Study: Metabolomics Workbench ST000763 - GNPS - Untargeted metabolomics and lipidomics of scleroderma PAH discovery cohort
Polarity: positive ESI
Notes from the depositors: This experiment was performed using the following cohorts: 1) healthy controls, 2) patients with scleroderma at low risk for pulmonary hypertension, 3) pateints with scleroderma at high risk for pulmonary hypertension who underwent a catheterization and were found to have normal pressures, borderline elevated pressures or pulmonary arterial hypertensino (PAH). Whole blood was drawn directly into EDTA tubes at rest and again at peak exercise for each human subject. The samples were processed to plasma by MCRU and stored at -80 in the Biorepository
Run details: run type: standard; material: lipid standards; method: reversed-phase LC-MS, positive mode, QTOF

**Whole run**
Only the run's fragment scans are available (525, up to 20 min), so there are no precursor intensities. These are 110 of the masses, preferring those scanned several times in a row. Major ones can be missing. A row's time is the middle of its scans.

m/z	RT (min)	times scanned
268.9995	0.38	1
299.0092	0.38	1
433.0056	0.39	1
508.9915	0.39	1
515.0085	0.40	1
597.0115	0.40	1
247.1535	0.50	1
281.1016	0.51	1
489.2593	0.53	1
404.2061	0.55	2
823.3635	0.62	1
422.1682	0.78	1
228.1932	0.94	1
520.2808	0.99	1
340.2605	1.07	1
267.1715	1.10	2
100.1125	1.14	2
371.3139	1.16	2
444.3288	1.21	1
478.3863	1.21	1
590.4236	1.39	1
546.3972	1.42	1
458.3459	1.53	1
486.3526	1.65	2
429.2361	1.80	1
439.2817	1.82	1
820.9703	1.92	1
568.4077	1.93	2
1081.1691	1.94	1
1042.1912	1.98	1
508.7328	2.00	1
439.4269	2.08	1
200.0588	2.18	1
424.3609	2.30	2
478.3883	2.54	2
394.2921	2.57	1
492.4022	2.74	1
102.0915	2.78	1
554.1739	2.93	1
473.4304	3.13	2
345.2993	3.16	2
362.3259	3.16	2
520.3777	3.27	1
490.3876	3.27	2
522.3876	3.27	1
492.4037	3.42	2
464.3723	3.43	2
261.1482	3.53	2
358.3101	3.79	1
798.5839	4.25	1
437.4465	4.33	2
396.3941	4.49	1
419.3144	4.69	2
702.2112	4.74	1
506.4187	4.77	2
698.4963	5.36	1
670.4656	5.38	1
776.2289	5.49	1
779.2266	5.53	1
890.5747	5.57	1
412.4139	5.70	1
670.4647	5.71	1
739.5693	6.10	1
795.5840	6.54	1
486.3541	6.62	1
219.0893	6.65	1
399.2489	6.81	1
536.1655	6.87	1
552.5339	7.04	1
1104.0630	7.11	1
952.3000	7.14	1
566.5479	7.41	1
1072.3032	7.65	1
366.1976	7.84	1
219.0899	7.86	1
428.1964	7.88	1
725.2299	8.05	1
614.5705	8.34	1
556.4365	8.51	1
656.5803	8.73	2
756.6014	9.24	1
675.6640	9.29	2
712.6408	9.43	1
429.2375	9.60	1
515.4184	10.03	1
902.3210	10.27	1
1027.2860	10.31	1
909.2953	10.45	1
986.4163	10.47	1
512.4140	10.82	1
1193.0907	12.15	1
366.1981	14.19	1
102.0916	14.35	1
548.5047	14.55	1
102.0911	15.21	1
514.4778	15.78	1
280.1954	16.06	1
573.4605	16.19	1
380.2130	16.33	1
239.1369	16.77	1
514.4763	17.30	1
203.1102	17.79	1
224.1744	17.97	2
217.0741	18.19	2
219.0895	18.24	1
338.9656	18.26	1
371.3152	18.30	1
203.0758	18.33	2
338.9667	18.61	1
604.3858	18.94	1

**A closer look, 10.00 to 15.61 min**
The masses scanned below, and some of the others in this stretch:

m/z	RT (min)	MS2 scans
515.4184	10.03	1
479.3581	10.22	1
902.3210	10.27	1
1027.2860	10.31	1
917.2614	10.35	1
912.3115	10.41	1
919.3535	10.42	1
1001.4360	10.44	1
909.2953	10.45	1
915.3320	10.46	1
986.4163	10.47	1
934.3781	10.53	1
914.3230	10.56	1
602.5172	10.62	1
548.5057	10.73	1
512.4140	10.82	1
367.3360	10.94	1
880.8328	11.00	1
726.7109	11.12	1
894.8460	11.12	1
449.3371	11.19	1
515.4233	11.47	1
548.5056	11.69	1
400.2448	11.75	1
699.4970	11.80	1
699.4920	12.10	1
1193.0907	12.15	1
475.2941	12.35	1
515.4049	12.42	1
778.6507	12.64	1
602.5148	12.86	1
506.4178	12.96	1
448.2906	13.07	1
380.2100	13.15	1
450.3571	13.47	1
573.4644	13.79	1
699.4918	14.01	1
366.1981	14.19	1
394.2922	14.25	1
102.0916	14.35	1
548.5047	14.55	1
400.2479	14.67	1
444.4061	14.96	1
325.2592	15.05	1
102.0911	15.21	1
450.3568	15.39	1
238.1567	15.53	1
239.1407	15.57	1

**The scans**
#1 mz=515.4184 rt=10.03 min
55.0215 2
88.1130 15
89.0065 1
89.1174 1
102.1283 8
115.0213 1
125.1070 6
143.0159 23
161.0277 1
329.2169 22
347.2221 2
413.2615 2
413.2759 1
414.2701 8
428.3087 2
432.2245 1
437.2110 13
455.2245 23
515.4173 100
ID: Small ions: 102.1283 C6H16N+, 88.1130 C5H14N+.

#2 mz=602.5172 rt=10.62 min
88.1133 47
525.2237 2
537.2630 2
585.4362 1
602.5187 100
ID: Formula candidates: C38H68NO4+, score 0.08. Small ions: 88.1133 C5H14N+.

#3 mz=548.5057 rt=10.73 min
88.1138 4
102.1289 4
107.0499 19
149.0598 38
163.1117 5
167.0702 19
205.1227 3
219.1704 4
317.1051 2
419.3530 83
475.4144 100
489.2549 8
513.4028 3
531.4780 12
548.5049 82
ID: Likely Irganox 1076, CCCCCCCCCCCCCCCCCCOC(=O)CCc1cc(C(C)(C)C)c(O)c(C(C)(C)C)c1 or a close isomer (C35H62O3, [M+NH4]+). (p = 0.90). Likely class: Fatty Acyls.
Assigned peaks:
  107.0499 = C7H7O+
  149.0598 = C9H9O2+
  163.1117 = C11H15O+
  167.0702 = C9H11O3+
  419.3530 = C27H47O3+ loss of C8H19N
  475.4144 = C31H55O3+ loss of C4H11N
  531.4780 = C35H63O3+ loss of NH3
  548.5049 = C35H66NO3+ (precursor)
Structure candidates for C35H62O3 [M+NH4]+, most likely first:
  Irganox 1076, CCCCCCCCCCCCCCCCCCOC(=O)CCc1cc(C(C)(C)C)c(O)c(C(C)(C)C)c1 (0.41)
  not listed (0.59)

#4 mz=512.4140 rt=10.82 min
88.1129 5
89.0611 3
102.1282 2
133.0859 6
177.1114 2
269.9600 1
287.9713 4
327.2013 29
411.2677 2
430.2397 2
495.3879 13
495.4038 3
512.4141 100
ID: Ion formula probably C26H58NO8+. The call may need more than this one scan. (p = 0.66).
Assigned peaks:
  89.0611 = C4H9O2+
  133.0859 = C6H13O3+
  177.1114 = C8H17O4+
  327.2013 = C14H31O8+ loss of C12H27N
  495.3879 = C26H55O8+ loss of NH3
  512.4141 = C26H58NO8+ (precursor)
Structure candidates for C26H54O8 [M+NH4]+, most likely first:
  Dodecylheptaglycol, CCCCCCCCCCCCOCCOCCOCCOCCOCCOCCOCCO (0.39)
  not listed (0.61)

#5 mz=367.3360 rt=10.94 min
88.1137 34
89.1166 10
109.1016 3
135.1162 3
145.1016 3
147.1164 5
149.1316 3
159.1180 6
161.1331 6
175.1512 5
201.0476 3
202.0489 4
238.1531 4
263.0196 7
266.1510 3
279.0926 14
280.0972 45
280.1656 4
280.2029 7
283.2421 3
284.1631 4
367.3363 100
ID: Ion formula probably C27H43+. A better scan would help confirm this.

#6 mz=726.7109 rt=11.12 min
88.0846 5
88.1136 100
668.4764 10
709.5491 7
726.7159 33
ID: Ion formula probably C49H92NO2+. (p = 0.67)

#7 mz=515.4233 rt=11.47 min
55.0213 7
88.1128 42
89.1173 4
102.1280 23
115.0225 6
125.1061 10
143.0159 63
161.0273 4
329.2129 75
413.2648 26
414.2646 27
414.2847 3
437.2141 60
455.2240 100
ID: Small ions: 102.1280 C6H16N+, 88.1128 C5H14N+.

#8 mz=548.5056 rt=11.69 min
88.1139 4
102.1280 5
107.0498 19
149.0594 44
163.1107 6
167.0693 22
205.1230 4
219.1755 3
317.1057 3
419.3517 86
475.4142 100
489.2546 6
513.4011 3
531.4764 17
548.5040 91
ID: Likely Irganox 1076, CCCCCCCCCCCCCCCCCCOC(=O)CCc1cc(C(C)(C)C)c(O)c(C(C)(C)C)c1 or a close isomer (C35H62O3, [M+NH4]+). (p = 0.90). Likely class: Fatty Acyls.
Assigned peaks:
  107.0498 = C7H7O+
  149.0594 = C9H9O2+
  163.1107 = C11H15O+
  167.0693 = C9H11O3+
  419.3517 = C27H47O3+ loss of C8H19N
  475.4142 = C31H55O3+ loss of C4H11N
  531.4764 = C35H63O3+ loss of NH3
  548.5040 = C35H66NO3+ (precursor)
Structure candidates for C35H62O3 [M+NH4]+, most likely first:
  Irganox 1076, CCCCCCCCCCCCCCCCCCOC(=O)CCc1cc(C(C)(C)C)c(O)c(C(C)(C)C)c1 (0.41)
  not listed (0.59)

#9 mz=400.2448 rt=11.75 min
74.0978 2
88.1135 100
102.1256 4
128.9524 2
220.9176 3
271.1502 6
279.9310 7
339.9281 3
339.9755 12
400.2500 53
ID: Formula candidates: C24H34NO4+, score 0.12. Small ions: 88.1135 C5H14N+.

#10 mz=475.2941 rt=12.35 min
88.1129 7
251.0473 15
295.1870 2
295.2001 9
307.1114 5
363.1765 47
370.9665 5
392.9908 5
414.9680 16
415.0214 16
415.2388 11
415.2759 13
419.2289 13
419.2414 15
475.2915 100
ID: Losses from the precursor: C2H4O2 to 415.2759. Small ions: 88.1129 C5H14N+.

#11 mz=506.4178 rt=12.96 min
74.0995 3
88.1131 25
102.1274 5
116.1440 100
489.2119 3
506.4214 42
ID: Formula candidates: C31H56NO4+, score 0.66. Under C31H56NO4+: assigned ions: 116.1440 C7H18N+, 102.1274 C6H16N+, 88.1131 C5H14N+.

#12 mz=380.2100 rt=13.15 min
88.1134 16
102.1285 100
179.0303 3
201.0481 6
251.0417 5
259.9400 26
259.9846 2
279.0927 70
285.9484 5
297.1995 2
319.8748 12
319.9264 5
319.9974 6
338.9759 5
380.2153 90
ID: Small ions: 102.1285 C6H16N+, 88.1134 C5H14N+.

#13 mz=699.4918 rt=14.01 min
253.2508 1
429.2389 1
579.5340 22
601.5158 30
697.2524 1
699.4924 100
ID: Ion C37H73NaO8P+, likely [M+Na]+ of C37H73O8P; structure open. (p = 0.80). Likely class: Glycerophospholipids.
Assigned peaks:
  429.2389 = C20H39NaO6P+
  579.5340 = C35H72NaO4+ loss of C2HO4P
  601.5158 = C37H70NaO4+ loss of H3PO4
  699.4924 = C37H73NaO8P+ (precursor)

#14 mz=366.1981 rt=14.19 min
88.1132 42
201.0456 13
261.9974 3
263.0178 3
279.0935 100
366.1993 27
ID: Formula candidates: C22H28N3S+, score 0.52. Top candidate: [M+H]+ of C22H27N3S. Under C22H28N3S+: fragments: 279.0935 C17H15N2S+, 88.1132 C5H14N+.

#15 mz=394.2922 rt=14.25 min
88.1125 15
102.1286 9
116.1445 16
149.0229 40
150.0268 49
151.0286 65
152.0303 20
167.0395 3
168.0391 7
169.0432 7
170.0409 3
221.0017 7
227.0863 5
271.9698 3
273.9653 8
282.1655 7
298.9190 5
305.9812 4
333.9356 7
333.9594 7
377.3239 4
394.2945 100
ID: Small ions: 168.0391 C6H6N3O3+, 116.1445 C7H18N+, 102.1286 C6H16N+, 88.1125 C5H14N+.

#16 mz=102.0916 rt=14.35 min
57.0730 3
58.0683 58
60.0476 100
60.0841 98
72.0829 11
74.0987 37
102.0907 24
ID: Ion formula probably C5H12NO+.

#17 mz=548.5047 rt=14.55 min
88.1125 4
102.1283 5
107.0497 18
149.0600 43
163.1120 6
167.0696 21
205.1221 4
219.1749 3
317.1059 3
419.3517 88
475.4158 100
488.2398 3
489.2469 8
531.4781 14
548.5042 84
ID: Likely Irganox 1076, CCCCCCCCCCCCCCCCCCOC(=O)CCc1cc(C(C)(C)C)c(O)c(C(C)(C)C)c1 or a close isomer (C35H62O3, [M+NH4]+). (p = 0.90). Likely class: Fatty Acyls.
Assigned peaks:
  107.0497 = C7H7O+
  149.0600 = C9H9O2+
  163.1120 = C11H15O+
  167.0696 = C9H11O3+
  205.1221 = C13H17O2+
  419.3517 = C27H47O3+ loss of C8H19N
  475.4158 = C31H55O3+ loss of C4H11N
  531.4781 = C35H63O3+ loss of NH3
  548.5042 = C35H66NO3+ (precursor)
Structure candidates for C35H62O3 [M+NH4]+, most likely first:
  Irganox 1076, CCCCCCCCCCCCCCCCCCOC(=O)CCc1cc(C(C)(C)C)c(O)c(C(C)(C)C)c1 (0.46)
  not listed (0.54)

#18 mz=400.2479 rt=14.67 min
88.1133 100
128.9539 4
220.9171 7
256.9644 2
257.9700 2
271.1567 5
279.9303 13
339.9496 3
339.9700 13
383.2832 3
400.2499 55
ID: Formula candidates: C24H34NO4+, score 0.33. Small ions: 88.1133 C5H14N+.

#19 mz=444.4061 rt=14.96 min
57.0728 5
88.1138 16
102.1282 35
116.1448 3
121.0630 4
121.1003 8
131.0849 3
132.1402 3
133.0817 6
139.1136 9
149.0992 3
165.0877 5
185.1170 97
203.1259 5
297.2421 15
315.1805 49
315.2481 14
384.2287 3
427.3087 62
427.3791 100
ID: Composition C26H54NO4+; not identified further. (p = 0.94). Likely class: Fatty Acyls. A better scan would help confirm this.
Assigned peaks:
  121.1003 = C9H13+
  185.1170 = C10H17O3+
  427.3791 = C26H51O4+ loss of NH3

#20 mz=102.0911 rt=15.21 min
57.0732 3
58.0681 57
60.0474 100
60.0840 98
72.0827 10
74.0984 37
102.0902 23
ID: Ion formula probably C5H12NO+.

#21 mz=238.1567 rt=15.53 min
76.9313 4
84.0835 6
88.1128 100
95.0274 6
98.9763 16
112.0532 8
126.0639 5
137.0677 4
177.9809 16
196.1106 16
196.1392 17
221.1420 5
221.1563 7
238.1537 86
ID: Formula candidates: C17H20N+, score 0.16. Losses from the precursor: C3H6 to 196.1106. Small ions: 88.1128 C5H14N+.

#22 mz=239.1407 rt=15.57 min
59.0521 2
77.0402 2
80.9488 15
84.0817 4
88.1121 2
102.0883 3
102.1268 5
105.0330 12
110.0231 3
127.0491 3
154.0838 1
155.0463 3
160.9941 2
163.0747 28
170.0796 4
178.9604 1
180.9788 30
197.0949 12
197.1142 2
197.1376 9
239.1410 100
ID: Ion formula probably C12H19N2O3+. The call may need more than this one scan.

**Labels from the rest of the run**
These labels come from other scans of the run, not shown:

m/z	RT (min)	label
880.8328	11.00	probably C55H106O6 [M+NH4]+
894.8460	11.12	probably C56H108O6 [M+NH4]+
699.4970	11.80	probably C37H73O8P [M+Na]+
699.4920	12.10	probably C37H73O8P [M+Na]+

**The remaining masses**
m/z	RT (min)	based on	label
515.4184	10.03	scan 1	unknown
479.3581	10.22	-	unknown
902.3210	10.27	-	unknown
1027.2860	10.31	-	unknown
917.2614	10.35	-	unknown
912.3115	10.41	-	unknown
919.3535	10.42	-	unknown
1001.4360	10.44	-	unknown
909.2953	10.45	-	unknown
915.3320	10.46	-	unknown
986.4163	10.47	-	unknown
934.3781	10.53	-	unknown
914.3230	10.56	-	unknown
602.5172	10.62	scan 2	unknown
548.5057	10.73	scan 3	likely Irganox 1076 or an isomer, C35H62O3 [M+NH4]+, usually a lab contaminant
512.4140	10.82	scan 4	tentatively C26H58NO8+
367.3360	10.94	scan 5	tentatively C27H43+
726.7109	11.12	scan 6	tentatively C49H92NO2+
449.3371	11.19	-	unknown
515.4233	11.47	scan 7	unknown
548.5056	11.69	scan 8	likely Irganox 1076 or an isomer, C35H62O3 [M+NH4]+, usually a lab contaminant
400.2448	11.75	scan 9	unknown
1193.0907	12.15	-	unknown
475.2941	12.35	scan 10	unknown
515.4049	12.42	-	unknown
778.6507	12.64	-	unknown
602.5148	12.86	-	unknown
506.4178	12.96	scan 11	unknown
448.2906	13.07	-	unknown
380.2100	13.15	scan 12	unknown
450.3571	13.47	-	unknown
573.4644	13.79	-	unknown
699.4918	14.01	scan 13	probably C37H73O8P [M+Na]+
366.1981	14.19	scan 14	unknown
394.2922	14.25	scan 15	unknown
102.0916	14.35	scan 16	tentatively C5H12NO+
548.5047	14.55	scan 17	likely Irganox 1076 or an isomer, C35H62O3 [M+NH4]+, usually a lab contaminant
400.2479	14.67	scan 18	unknown
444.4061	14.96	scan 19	probably C26H54NO4+
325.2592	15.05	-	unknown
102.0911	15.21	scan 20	tentatively C5H12NO+
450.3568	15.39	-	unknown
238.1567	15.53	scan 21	unknown
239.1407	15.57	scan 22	tentatively C12H19N2O3+